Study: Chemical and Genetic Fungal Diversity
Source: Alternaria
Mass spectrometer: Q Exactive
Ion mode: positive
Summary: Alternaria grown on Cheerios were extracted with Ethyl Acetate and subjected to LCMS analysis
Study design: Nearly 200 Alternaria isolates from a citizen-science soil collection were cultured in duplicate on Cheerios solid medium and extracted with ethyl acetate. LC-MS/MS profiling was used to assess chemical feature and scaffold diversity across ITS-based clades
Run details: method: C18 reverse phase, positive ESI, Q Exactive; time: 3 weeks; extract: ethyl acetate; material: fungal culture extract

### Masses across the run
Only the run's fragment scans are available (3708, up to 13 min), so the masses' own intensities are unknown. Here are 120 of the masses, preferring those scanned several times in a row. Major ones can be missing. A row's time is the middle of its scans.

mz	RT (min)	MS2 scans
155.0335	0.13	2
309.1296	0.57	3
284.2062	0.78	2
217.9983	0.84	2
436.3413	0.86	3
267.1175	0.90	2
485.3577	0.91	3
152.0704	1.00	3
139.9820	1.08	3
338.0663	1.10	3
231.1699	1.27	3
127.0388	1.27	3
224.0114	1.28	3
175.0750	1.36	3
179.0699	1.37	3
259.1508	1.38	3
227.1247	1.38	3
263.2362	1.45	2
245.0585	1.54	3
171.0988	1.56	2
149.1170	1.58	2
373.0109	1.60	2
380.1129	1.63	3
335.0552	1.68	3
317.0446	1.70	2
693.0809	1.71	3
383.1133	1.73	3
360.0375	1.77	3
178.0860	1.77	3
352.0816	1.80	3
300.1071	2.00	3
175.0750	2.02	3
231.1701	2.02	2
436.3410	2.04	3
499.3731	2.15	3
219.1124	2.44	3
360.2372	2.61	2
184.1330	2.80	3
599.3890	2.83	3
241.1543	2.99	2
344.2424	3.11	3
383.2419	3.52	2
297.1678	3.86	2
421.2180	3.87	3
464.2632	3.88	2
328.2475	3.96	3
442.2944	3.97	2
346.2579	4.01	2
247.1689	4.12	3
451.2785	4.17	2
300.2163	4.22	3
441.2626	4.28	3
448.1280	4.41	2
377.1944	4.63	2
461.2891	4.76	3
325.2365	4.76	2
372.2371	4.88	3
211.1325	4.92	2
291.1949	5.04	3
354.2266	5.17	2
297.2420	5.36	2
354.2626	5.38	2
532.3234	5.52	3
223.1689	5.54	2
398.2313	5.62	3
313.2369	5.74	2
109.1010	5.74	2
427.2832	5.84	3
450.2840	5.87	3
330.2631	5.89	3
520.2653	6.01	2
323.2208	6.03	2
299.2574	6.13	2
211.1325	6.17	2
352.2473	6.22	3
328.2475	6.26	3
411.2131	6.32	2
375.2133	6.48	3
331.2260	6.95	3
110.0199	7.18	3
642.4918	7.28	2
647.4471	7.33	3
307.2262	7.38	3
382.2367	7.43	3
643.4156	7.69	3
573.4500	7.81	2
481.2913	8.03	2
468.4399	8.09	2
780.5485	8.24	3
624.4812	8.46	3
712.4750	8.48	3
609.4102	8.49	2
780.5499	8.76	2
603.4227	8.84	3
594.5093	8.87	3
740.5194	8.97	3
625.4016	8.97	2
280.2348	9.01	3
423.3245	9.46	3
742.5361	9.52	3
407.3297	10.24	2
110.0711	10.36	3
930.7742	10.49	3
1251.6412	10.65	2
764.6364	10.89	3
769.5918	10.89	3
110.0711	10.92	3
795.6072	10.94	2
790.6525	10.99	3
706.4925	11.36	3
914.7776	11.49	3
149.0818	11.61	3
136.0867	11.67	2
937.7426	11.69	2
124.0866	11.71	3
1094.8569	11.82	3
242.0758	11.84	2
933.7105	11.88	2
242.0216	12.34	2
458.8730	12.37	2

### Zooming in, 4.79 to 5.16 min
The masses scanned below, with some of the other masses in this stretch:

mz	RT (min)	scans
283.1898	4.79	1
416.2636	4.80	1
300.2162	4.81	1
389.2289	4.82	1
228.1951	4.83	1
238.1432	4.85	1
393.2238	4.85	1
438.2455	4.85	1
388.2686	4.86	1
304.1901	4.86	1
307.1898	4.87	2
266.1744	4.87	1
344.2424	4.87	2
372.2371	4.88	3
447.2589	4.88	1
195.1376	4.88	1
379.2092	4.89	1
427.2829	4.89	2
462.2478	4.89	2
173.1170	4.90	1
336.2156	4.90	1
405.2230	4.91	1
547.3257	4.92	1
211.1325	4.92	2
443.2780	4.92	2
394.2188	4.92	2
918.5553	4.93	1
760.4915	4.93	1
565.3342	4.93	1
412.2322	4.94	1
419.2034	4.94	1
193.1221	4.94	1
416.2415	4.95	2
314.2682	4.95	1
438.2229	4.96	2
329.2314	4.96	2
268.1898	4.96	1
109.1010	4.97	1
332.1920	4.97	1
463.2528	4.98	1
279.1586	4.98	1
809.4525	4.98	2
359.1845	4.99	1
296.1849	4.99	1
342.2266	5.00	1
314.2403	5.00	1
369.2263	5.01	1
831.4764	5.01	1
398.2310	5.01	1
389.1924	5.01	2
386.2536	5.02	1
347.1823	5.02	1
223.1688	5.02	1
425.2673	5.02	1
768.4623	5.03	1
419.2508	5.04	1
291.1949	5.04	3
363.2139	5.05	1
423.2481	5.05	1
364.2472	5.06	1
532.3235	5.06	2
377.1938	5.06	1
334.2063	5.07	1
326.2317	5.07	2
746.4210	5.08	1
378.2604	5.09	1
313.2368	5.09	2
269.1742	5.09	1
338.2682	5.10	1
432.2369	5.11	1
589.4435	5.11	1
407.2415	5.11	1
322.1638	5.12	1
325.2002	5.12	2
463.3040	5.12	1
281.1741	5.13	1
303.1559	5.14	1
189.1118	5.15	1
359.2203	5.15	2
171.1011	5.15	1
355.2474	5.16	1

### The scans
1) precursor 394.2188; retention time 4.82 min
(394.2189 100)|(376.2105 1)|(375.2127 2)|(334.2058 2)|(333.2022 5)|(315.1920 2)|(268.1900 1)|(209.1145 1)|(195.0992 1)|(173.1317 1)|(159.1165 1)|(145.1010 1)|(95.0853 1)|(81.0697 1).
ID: Ion formula probably C19H33NNaO6+.
Fragment ions: m/z 394.2189 C19H33NNaO6+ precursor | m/z 333.2022 C18H30NaO4+ (loss of CH3NO2) | m/z 315.1920 C18H28NaO3+ (loss of CH5NO3) | m/z 268.1900 C15H26NO3+ (loss of C4H7NaO3) | m/z 209.1145 C10H18NaO3+ (loss of C9H15NO3) | m/z 195.0992 C9H16NaO3+ (loss of C10H17NO3) | m/z 173.1317 C13H17+ | m/z 159.1165 C12H15+ | m/z 145.1010 C11H13+ | m/z 95.0853 C7H11+ | m/z 81.0697 C6H9+

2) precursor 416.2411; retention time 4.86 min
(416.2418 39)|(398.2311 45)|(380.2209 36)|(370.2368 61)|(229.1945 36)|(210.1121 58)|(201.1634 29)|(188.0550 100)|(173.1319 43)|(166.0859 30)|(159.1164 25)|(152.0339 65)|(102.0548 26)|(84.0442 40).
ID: Likely formula C24H33NO5 ([M+H]+, ion C24H34NO5+).
Fragment ions: m/z 416.2418 C24H34NO5+ precursor | m/z 398.2311 C24H32NO4+ (loss of H2O) | m/z 380.2209 C24H30NO3+ (loss of 2 H2O) | m/z 370.2368 C23H32NO3+ (loss of CH2O2) | m/z 229.1945 C17H25+ (loss of C7H9NO5) | m/z 210.1121 C11H16NO3+ | m/z 201.1634 C15H21+ | m/z 188.0550 C7H10NO5+ | m/z 173.1319 C13H17+ | m/z 166.0859 C9H12NO2+ | m/z 159.1164 C12H15+ | m/z 152.0339 C7H6NO3+ | m/z 102.0548 C4H8NO2+ | m/z 84.0442 C4H6NO+

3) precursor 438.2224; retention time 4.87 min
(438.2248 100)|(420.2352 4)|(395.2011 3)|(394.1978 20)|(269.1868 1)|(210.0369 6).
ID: Likely formula C24H33NO5 ([M+Na]+, ion C24H33NNaO5+).
Fragment ions: m/z 438.2248 C24H33NNaO5+ precursor | m/z 394.1978 C22H29NNaO4+ (loss of C2H4O) | m/z 269.1868 C17H26NaO+ (loss of C7H7NO4) | m/z 210.0369 C7H9NNaO5+

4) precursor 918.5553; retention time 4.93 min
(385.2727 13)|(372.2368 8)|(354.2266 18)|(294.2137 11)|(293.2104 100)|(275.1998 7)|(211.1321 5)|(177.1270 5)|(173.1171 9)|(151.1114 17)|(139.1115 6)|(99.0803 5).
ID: Low-mass fragments fit 173.1171 C9H17O3+, 151.1114 C10H15O+, 139.1115 C9H15O+. No formula scored well. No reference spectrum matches.

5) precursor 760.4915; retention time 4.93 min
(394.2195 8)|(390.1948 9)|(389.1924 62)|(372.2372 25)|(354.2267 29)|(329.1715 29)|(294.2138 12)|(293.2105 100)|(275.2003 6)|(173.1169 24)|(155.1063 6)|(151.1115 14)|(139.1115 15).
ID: Low-mass fragments fit 173.1169 C9H17O3+, 155.1063 C9H15O2+, 151.1115 C10H15O+, 139.1115 C9H15O+. No formula scored well. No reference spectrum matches.

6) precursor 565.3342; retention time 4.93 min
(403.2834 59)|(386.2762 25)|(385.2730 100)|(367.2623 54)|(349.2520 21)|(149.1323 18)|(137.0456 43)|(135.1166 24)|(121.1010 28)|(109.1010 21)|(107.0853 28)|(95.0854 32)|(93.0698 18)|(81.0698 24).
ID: Ion formula probably C31H49O9+. This ion alone may not settle the call.
Fragment ions: m/z 403.2834 C25H39O4+ (loss of C6H10O5) | m/z 385.2730 C25H37O3+ (loss of C6H12O6) | m/z 367.2623 C25H35O2+ (loss of C6H14O7) | m/z 149.1323 C11H17+ | m/z 135.1166 C10H15+ | m/z 109.1010 C8H13+ | m/z 107.0853 C8H11+ | m/z 95.0854 C7H11+ | m/z 93.0698 C7H9+ | m/z 81.0698 C6H9+

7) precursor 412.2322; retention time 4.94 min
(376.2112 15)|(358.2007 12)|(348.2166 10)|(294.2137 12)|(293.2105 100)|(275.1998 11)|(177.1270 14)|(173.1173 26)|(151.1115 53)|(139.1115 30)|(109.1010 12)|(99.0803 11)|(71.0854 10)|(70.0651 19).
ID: Likely formula C21H30O7 ([M+NH4]+, ion C21H34NO7+). This scan alone may not settle the call.
Fragment ions: m/z 376.2112 C21H30NO5+ (loss of 2 H2O) | m/z 358.2007 C21H28NO4+ (loss of 3 H2O) | m/z 348.2166 C20H30NO4+ (loss of CH2O2 + H2O) | m/z 293.2105 C18H29O3+ (loss of C3H5NO4) | m/z 275.1998 C18H27O2+ (loss of C3H7NO5) | m/z 177.1270 C12H17O+ | m/z 173.1173 C9H17O3+ | m/z 151.1115 C10H15O+ | m/z 139.1115 C9H15O+ | m/z 109.1010 C8H13+ | m/z 99.0803 C6H11O+ | m/z 71.0854 C5H11+

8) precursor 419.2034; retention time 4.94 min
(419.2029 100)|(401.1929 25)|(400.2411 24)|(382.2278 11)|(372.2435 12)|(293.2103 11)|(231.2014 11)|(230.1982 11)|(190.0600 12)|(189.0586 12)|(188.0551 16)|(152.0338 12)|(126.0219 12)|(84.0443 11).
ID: Ion formula C21H32NaO7+; adduct and structure open. This scan alone may not settle the call.

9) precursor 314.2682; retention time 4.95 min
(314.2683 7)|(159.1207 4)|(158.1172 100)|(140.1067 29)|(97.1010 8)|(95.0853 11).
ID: Likely formula C18H35NO3 ([M+H]+, ion C18H36NO3+).
Fragment ions: m/z 314.2683 C18H36NO3+ precursor | m/z 158.1172 C8H16NO2+ (loss of C10H20O) | m/z 140.1067 C8H14NO+ (loss of C10H22O2) | m/z 97.1010 C7H13+ | m/z 95.0853 C7H11+

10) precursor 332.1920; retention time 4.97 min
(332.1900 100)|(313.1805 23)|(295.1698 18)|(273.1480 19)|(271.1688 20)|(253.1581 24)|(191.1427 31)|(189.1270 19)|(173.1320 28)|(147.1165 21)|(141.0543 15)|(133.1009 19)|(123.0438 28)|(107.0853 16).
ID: Low-mass fragments fit 123.0438 C7H7O2+, 107.0853 C8H11+. No formula scored well. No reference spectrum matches.

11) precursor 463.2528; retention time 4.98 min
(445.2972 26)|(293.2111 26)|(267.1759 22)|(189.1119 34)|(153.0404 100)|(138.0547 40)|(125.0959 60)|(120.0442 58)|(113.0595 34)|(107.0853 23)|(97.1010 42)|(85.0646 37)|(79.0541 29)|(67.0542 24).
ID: Low-mass fragments fit 138.0547 C7H8NO2+, 125.0959 C8H13O+, 113.0595 C6H9O2+, 107.0853 C8H11+, 97.1010 C7H13+, 85.0646 C5H9O+, 79.0541 C6H7+, 67.0542 C5H7+. No formula scored well. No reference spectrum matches.

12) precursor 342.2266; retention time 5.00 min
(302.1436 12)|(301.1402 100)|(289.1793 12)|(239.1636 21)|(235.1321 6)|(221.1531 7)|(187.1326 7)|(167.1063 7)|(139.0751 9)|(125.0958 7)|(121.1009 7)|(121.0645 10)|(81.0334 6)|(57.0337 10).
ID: Ion formula C18H32NO5+; adduct and structure open. This scan alone may not settle the call. Much of the strong signal is not assigned to this ion.

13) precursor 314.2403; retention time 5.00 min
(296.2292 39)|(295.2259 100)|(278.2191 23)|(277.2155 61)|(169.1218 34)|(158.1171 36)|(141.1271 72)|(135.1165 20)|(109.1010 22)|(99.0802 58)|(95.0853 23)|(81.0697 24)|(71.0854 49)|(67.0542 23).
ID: Ion formula probably C18H33O4+. What was isolated is the M+1 isotope of that ion.

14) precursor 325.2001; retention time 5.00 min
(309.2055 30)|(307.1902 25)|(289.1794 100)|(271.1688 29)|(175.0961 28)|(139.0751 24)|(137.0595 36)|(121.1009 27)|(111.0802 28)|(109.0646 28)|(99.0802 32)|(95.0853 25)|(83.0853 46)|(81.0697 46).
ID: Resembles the [M+H-H2O]+ spectrum of FA 18:2;O3 (m/z 311.2217); the precursor differs by +O -H2. That gives C18H29O5+. The formula is firmer than the structure.
Fragment ions: m/z 307.1902 C18H27O4+ (loss of H2O) | m/z 289.1794 C18H25O3+ (loss of 2 H2O) | m/z 271.1688 C18H23O2+ (loss of 3 H2O) | m/z 139.0751 C8H11O2+ (loss of C10H18O3) | m/z 137.0595 C8H9O2+ (loss of C10H20O3) | m/z 111.0802 C7H11O+ | m/z 109.0646 C7H9O+ | m/z 95.0853 C7H11+ | m/z 83.0853 C6H11+ | m/z 81.0697 C6H9+

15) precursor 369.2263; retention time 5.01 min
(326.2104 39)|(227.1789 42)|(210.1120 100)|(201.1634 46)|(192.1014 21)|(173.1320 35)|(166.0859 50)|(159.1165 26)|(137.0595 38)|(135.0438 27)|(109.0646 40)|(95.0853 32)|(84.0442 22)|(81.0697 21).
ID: Ion formula probably C20H33O6+.
Fragment ions: m/z 227.1789 C17H23+ | m/z 201.1634 C15H21+ (loss of C5H12O6) | m/z 173.1320 C13H17+ (loss of C7H16O6) | m/z 159.1165 C12H15+ | m/z 137.0595 C8H9O2+ | m/z 135.0438 C8H7O2+ | m/z 109.0646 C7H9O+ | m/z 95.0853 C7H11+ | m/z 81.0697 C6H9+

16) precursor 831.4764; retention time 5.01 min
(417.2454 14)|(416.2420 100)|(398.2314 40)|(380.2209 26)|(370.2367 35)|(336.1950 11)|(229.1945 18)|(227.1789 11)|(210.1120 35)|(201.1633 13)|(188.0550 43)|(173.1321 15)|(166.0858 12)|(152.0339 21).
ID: Elutes with scan 3, and together they fit one molecule, C24H33NO5, as [M+Na]+ there and [2M+H]+ here. So this ion is probably C48H67N2O10+.
Fragment ions: m/z 416.2420 C24H34NO5+ | m/z 398.2314 C24H32NO4+ | m/z 380.2209 C24H30NO3+ | m/z 370.2367 C23H32NO3+ | m/z 336.1950 C22H26NO2+ | m/z 229.1945 C17H25+ | m/z 227.1789 C17H23+ | m/z 210.1120 C11H16NO3+ | m/z 201.1633 C15H21+ | m/z 188.0550 C7H10NO5+ | m/z 173.1321 C13H17+ | m/z 166.0858 C9H12NO2+ | m/z 152.0339 C7H6NO3+

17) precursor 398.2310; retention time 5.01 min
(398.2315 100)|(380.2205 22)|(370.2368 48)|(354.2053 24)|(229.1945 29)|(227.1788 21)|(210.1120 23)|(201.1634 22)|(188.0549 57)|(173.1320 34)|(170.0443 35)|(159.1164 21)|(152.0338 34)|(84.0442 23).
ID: Likely formula C24H31NO4 ([M+H]+, ion C24H32NO4+).
Possible structures for C24H31NO4 [M+H]+ (probability): Altercrasin E, CC=CC1C=C2C=CC3CC(C)CCC3C2(C)C(=O)C12C(=O)NC(C(C)O)C2=O 0.15 | CC=CC=CC1C=CC2CC(C)C=CC2C1(C)C(O)=C1C(=O)NC(C(C)O)C1=O (in silico) 0.10 | not listed 0.75
Fragment ions: m/z 398.2315 C24H32NO4+ precursor | m/z 380.2205 C24H30NO3+ (loss of H2O) | m/z 370.2368 C23H32NO3+ (loss of CO) | m/z 354.2053 C22H28NO3+ (loss of C2H4O) | m/z 229.1945 C17H25+ (loss of C7H7NO4) | m/z 227.1788 C17H23+ (loss of C7H9NO4) | m/z 210.1120 C11H16NO3+ (loss of C13H16O) | m/z 201.1634 C15H21+ (loss of C9H11NO4) | m/z 173.1320 C13H17+ | m/z 170.0443 C7H8NO4+ | m/z 159.1164 C12H15+ | m/z 152.0338 C7H6NO3+ | m/z 84.0442 C4H6NO+

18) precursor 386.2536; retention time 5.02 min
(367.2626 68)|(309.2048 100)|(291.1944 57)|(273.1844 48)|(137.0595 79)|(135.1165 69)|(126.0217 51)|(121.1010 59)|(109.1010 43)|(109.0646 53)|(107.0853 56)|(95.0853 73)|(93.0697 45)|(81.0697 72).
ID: Likely formula C20H32O6 ([M+NH4]+, ion C20H36NO6+).
Fragment ions: m/z 309.2048 C18H29O4+ (loss of C2H7NO2) | m/z 291.1944 C18H27O3+ | m/z 273.1844 C18H25O2+ | m/z 137.0595 C8H9O2+ | m/z 135.1165 C10H15+ | m/z 109.1010 C8H13+ | m/z 109.0646 C7H9O+ | m/z 107.0853 C8H11+ | m/z 95.0853 C7H11+ | m/z 93.0697 C7H9+ | m/z 81.0697 C6H9+

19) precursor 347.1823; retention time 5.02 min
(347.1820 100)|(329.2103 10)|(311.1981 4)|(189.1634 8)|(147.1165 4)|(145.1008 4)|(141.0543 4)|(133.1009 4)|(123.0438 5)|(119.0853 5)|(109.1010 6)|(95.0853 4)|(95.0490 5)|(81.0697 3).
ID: Low-mass fragments fit 147.1165 C11H15+, 145.1008 C11H13+, 141.0543 C7H9O3+, 123.0438 C7H7O2+, 119.0853 C9H11+, 109.1010 C8H13+, 95.0853 C7H11+, 95.0490 C6H7O+, 81.0697 C6H9+. No formula scored well. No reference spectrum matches.

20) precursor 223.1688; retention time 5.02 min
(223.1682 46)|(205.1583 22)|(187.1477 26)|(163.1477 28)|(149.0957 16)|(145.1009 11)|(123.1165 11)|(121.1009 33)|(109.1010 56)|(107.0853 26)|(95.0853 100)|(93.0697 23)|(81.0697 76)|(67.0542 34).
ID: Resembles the [M+H]+ spectrum of FA 18:3 (m/z 279.2319); the precursor differs by -C4H8. That gives C14H22O2 ([M+H]+). Reads as C4H8 fewer (shorter chain). The formula is firmer than the structure.
Fragment ions: m/z 223.1682 C14H23O2+ precursor | m/z 205.1583 C14H21O+ (loss of H2O) | m/z 187.1477 C14H19+ (loss of 2 H2O) | m/z 163.1477 C12H19+ (loss of C2H4O2) | m/z 149.0957 C10H13O+ (loss of C4H10O) | m/z 145.1009 C11H13+ | m/z 123.1165 C9H15+ (loss of C5H8O2) | m/z 109.1010 C8H13+ (loss of C6H10O2) | m/z 107.0853 C8H11+ (loss of C6H12O2) | m/z 95.0853 C7H11+ (loss of C7H12O2) | m/z 93.0697 C7H9+ (loss of C7H14O2) | m/z 81.0697 C6H9+ (loss of C8H14O2) | m/z 67.0542 C5H7+ (loss of C9H16O2)

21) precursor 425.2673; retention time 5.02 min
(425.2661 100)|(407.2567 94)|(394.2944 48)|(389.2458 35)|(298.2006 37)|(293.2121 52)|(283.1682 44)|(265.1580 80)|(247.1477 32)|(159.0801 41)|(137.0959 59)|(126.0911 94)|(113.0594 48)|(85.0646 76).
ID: Mass differences fit H2O to 407.2567, 2 H2O to 389.2458. Low-mass fragments fit 137.0959 C9H13O+, 126.0911 C7H12NO+, 113.0594 C6H9O2+, 85.0646 C5H9O+. No formula scored well. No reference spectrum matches.

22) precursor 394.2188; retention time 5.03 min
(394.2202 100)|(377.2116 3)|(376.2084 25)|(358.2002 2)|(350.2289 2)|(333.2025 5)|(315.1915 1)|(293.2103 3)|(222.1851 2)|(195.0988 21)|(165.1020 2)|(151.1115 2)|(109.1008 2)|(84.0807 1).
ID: Likely formula C19H33NO6 ([M+Na]+, ion C19H33NNaO6+).
Fragment ions: m/z 394.2202 C19H33NNaO6+ precursor | m/z 376.2084 C19H31NNaO5+ (loss of H2O) | m/z 350.2289 C18H33NNaO4+ (loss of CO2) | m/z 333.2025 C18H30NaO4+ (loss of CH3NO2) | m/z 315.1915 C18H28NaO3+ (loss of CH5NO3) | m/z 293.2103 C18H29O3+ (loss of CH4NNaO3) | m/z 222.1851 C14H24NO+ (loss of C5H9NaO5) | m/z 195.0988 C9H16NaO3+ (loss of C10H17NO3) | m/z 151.1115 C10H15O+ | m/z 109.1008 C8H13+ | m/z 84.0807 C5H10N+

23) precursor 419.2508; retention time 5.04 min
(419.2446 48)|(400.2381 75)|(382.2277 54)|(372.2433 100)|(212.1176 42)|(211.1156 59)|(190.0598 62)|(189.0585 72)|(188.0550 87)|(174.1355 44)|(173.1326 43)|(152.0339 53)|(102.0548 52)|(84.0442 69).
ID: Low-mass fragments fit 173.1326 C13H17+, 102.0548 C4H8NO2+, 84.0442 C4H6NO+. Often a marker: 84.0442 (glutamate or glutamine fragment); isomers are possible. No formula scored well. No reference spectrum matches.

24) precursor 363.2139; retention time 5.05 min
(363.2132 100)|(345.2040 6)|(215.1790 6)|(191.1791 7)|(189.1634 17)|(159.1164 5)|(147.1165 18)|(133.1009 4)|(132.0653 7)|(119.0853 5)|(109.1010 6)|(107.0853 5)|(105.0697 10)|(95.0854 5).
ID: Ion formula probably C19H32NaO5+. This ion alone may not settle the call.
Fragment ions: m/z 363.2132 C19H32NaO5+ precursor | m/z 345.2040 C19H30NaO4+ (loss of H2O) | m/z 215.1790 C16H23+ | m/z 191.1791 C14H23+ (loss of C5H9NaO5) | m/z 189.1634 C14H21+ (loss of C5H11NaO5) | m/z 159.1164 C12H15+ | m/z 147.1165 C11H15+ | m/z 119.0853 C9H11+ | m/z 109.1010 C8H13+ | m/z 107.0853 C8H11+ | m/z 105.0697 C8H9+ | m/z 95.0854 C7H11+

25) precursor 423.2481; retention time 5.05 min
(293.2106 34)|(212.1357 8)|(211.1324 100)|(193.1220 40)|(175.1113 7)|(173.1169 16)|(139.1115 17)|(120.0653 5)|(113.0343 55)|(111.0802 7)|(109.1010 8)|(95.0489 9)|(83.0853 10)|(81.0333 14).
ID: Ion formula probably C22H35N2O6+.
Fragment ions: m/z 293.2106 C18H29O3+ (loss of C4H6N2O3) | m/z 211.1324 C12H19O3+ | m/z 193.1220 C12H17O2+ | m/z 175.1113 C12H15O+ | m/z 173.1169 C9H17O3+ | m/z 139.1115 C9H15O+ | m/z 120.0653 C4H10NO3+ | m/z 113.0343 C4H5N2O2+ | m/z 111.0802 C7H11O+ | m/z 109.1010 C8H13+ | m/z 95.0489 C6H7O+ | m/z 83.0853 C6H11+ | m/z 81.0333 C5H5O+

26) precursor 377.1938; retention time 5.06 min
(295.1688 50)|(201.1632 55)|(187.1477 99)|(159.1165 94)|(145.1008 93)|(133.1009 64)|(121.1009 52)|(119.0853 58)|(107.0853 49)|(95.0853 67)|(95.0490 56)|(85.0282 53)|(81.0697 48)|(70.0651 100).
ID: Mass differences fit C6H8O6 to 201.1632. Low-mass fragments fit 159.1165 C12H15+, 145.1008 C11H13+, 119.0853 C9H11+, 107.0853 C8H11+, 95.0853 C7H11+, 95.0490 C6H7O+, 85.0282 C4H5O2+, 81.0697 C6H9+, 70.0651 C4H8N+. Often a marker: 70.0651 (proline immonium); isomers are possible. No formula scored well. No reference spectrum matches.

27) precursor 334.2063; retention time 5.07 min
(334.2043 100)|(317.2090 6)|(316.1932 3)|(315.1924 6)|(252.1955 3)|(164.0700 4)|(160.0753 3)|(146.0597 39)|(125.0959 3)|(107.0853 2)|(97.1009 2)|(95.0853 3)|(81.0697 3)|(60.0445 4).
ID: Ion formula probably C18H30NaO4+. What was isolated is the M+1 isotope of that ion.

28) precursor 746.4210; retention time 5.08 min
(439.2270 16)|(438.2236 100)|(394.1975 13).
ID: Ranked ion formulas (unconfirmed): C39H60N3O11+, score 0.15. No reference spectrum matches.

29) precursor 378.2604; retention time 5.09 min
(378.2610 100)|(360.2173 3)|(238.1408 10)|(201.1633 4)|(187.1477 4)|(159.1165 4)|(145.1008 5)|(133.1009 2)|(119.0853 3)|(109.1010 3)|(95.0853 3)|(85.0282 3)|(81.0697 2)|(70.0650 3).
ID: Ion formula probably C20H37NNaO4+. This ion alone may not settle the call.
Fragment ions: m/z 378.2610 C20H37NNaO4+ precursor | m/z 238.1408 C11H21NNaO3+ (loss of C9H16O) | m/z 201.1633 C15H21+ | m/z 187.1477 C14H19+ | m/z 159.1165 C12H15+ | m/z 145.1008 C11H13+ | m/z 119.0853 C9H11+ | m/z 109.1010 C8H13+ | m/z 95.0853 C7H11+ | m/z 85.0282 C4H5O2+ | m/z 81.0697 C6H9+ | m/z 70.0650 C4H8N+

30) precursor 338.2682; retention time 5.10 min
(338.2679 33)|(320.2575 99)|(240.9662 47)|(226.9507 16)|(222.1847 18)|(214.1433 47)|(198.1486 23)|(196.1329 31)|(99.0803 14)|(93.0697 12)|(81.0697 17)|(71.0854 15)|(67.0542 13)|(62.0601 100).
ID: Likely the lipid NAE 18:3;O (C20H35NO3, [M+H]+).
Fragment ions: m/z 338.2679 C20H36NO3+ precursor | m/z 320.2575 C20H34NO2+ (loss of H2O) | m/z 222.1847 C14H24NO+ (loss of C6H12O2) | m/z 214.1433 C11H20NO3+ (loss of C9H16) | m/z 198.1486 C11H20NO2+ (loss of C9H16O) | m/z 196.1329 C11H18NO2+ (loss of C9H18O) | m/z 99.0803 C6H11O+ | m/z 93.0697 C7H9+ | m/z 81.0697 C6H9+ | m/z 71.0854 C5H11+ | m/z 67.0542 C5H7+ | m/z 62.0601 C2H8NO+

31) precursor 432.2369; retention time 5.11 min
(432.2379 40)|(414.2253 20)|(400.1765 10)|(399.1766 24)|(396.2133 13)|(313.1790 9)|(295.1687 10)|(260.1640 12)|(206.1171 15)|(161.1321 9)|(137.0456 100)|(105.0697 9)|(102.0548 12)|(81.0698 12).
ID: Ion formula C24H34NO6+; adduct and structure open. This scan alone may not settle the call.

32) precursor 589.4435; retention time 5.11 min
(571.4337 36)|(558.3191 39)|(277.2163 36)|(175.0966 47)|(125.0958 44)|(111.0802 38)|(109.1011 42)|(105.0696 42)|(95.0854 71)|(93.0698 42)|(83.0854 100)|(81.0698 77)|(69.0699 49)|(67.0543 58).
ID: Ion formula C36H61O6+; adduct and structure open.
Fragment ions: m/z 571.4337 C36H59O5+ (loss of H2O) | m/z 277.2163 C18H29O2+ | m/z 175.0966 C8H15O4+ | m/z 125.0958 C8H13O+ | m/z 111.0802 C7H11O+ | m/z 109.1011 C8H13+ | m/z 105.0696 C8H9+ | m/z 95.0854 C7H11+ | m/z 93.0698 C7H9+ | m/z 83.0854 C6H11+ | m/z 81.0698 C6H9+ | m/z 69.0699 C5H9+ | m/z 67.0543 C5H7+

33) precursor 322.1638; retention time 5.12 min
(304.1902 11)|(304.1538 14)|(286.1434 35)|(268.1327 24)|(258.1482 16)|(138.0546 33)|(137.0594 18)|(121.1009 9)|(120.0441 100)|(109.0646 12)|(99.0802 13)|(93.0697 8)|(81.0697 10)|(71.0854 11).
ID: Likely formula C17H23NO5 ([M+H]+, ion C17H24NO5+).
Possible structures for C17H23NO5 [M+H]+ (probability): O=C(O)CCCCCCCCC(=O)Nc1ccccc1C(=O)O (in silico) 0.15 | not listed 0.85
Fragment ions: m/z 304.1538 C17H22NO4+ (loss of H2O) | m/z 286.1434 C17H20NO3+ (loss of 2 H2O) | m/z 268.1327 C17H18NO2+ (loss of 3 H2O) | m/z 258.1482 C16H20NO2+ (loss of CH2O2 + H2O) | m/z 138.0546 C7H8NO2+ (loss of C10H16O3) | m/z 137.0594 C8H9O2+ (loss of C9H15NO3) | m/z 120.0441 C7H6NO+ | m/z 109.0646 C7H9O+ | m/z 99.0802 C6H11O+ | m/z 93.0697 C7H9+ | m/z 81.0697 C6H9+ | m/z 71.0854 C5H11+

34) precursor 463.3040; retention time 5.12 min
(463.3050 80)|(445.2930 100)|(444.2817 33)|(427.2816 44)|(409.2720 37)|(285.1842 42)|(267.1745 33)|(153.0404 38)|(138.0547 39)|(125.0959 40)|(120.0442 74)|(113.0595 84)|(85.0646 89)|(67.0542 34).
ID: Likely formula C27H42O6 ([M+H]+, ion C27H43O6+). Class: Steroids and steroid derivatives.
Fragment ions: m/z 463.3050 C27H43O6+ precursor | m/z 445.2930 C27H41O5+ (loss of H2O) | m/z 409.2720 C27H37O3+ (loss of 3 H2O) | m/z 285.1842 C19H25O2+ (loss of C8H18O4) | m/z 125.0959 C8H13O+ | m/z 113.0595 C6H9O2+ | m/z 85.0646 C5H9O+ | m/z 67.0542 C5H7+

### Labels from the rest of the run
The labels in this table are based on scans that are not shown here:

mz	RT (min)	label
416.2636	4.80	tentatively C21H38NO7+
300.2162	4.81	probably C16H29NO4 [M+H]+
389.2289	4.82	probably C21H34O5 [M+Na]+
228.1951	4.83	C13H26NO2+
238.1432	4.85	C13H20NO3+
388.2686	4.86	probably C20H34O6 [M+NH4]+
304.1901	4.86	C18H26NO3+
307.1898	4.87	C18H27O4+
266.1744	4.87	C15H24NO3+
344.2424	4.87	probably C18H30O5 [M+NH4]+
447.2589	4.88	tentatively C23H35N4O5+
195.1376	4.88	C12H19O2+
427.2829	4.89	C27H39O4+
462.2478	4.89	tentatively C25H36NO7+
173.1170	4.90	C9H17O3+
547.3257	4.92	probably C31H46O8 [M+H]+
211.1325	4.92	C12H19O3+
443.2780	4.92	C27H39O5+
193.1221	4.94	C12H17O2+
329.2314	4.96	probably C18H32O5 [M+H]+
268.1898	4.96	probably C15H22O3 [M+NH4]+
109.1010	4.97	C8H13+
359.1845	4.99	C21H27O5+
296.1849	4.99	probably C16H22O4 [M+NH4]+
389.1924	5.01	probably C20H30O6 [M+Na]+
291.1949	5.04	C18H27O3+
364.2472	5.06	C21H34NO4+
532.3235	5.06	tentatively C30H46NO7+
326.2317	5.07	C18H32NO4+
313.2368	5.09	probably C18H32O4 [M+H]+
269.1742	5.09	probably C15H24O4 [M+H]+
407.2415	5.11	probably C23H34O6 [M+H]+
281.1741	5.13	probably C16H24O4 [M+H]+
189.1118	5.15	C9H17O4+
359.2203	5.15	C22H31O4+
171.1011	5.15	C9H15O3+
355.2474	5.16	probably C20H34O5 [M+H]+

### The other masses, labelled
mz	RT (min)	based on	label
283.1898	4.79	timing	probably [M+H-NH3]+ of the molecule that gives 300.2162 (C16H29NO4)
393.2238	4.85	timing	probably [M+Na]+ of the molecule that gives 388.2686 (C20H34O6)
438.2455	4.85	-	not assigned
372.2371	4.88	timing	probably [M+H]+ of the molecule that gives 394.2188 (C19H33NO6)
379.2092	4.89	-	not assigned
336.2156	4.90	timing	probably [M+H-2H2O]+ of the molecule that gives 394.2188 (C19H33NO6)
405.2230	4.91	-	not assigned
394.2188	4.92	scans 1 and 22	probably C19H33NO6 [M+Na]+
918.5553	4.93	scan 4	not assigned
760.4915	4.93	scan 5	not assigned
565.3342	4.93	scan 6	tentatively C31H49O9+
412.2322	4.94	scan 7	probably C21H30O7 [M+NH4]+
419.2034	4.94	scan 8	probably C21H32NaO7+
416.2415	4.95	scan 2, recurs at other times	probably C24H33NO5 [M+H]+ (perhaps background, or a peak's tail)
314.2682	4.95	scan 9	probably C18H35NO3 [M+H]+
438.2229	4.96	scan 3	probably C24H33NO5 [M+Na]+
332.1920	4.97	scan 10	not assigned
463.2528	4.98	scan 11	not assigned
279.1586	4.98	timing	probably [M+H]+ of the molecule that gives 296.1849 (C16H22O4)
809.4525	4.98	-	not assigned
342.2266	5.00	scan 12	probably C18H32NO5+ (the spectrum may be mixed)
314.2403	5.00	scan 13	perhaps an isotope peak of C18H33O4+
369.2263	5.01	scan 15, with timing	probably [M+H]+ of the molecule that gives 386.2536 (C20H32O6)
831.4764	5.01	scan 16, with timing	probably [2M+H]+ of the molecule that gives 438.2229 (C24H33NO5)
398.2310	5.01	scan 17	probably C24H31NO4 [M+H]+
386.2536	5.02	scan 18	probably C20H32O6 [M+NH4]+
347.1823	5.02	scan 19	not assigned
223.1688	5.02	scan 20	probably C14H22O2 [M+H]+
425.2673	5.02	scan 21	not assigned
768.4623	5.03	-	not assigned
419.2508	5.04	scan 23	not assigned
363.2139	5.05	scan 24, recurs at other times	tentatively C19H32NaO5+ (perhaps background, or a peak's tail)
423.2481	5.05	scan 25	tentatively C22H35N2O6+
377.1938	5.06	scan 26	not assigned
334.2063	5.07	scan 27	perhaps an isotope peak of C18H30NaO4+
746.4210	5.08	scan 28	not assigned
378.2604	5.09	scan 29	tentatively C20H37NNaO4+
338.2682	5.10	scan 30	likely NAE 18:3;O, C20H35NO3 [M+H]+
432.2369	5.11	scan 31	probably C24H34NO6+
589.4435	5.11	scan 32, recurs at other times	C36H61O6+ (perhaps background, or a peak's tail)
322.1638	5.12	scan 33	probably C17H23NO5 [M+H]+
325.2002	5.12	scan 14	C18H29O5+
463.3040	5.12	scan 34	probably C27H42O6 [M+H]+
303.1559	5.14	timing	probably [M+Na]+ of the molecule that gives 281.1741 (C16H24O4)

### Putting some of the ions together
- At 4.81 min, 2 masses probably come from one molecule, C16H29NO4: 300.2162 [M+H]+ and 283.1898 [M+H-NH3]+.
- At 4.86 min, 2 masses probably come from one molecule, C20H34O6: 388.2686 [M+NH4]+ and 393.2238 [M+Na]+.
- At 4.92 min, 3 masses probably come from one molecule, C19H33NO6: 394.2188 [M+Na]+, 372.2371 [M+H]+ and 336.2156 [M+H-2H2O]+.
- At 4.96 min, 2 masses probably come from one molecule, C24H33NO5: 438.2229 [M+Na]+ and 831.4764 [2M+H]+.
- At 4.99 min, 2 masses probably come from one molecule, C16H22O4: 296.1849 [M+NH4]+ and 279.1586 [M+H]+.
- At 5.02 min, 2 masses probably come from one molecule, C20H32O6: 386.2536 [M+NH4]+ and 369.2263 [M+H]+.
- At 5.13 min, 2 masses probably come from one molecule, C16H24O4: 281.1741 [M+H]+ and 303.1559 [M+Na]+.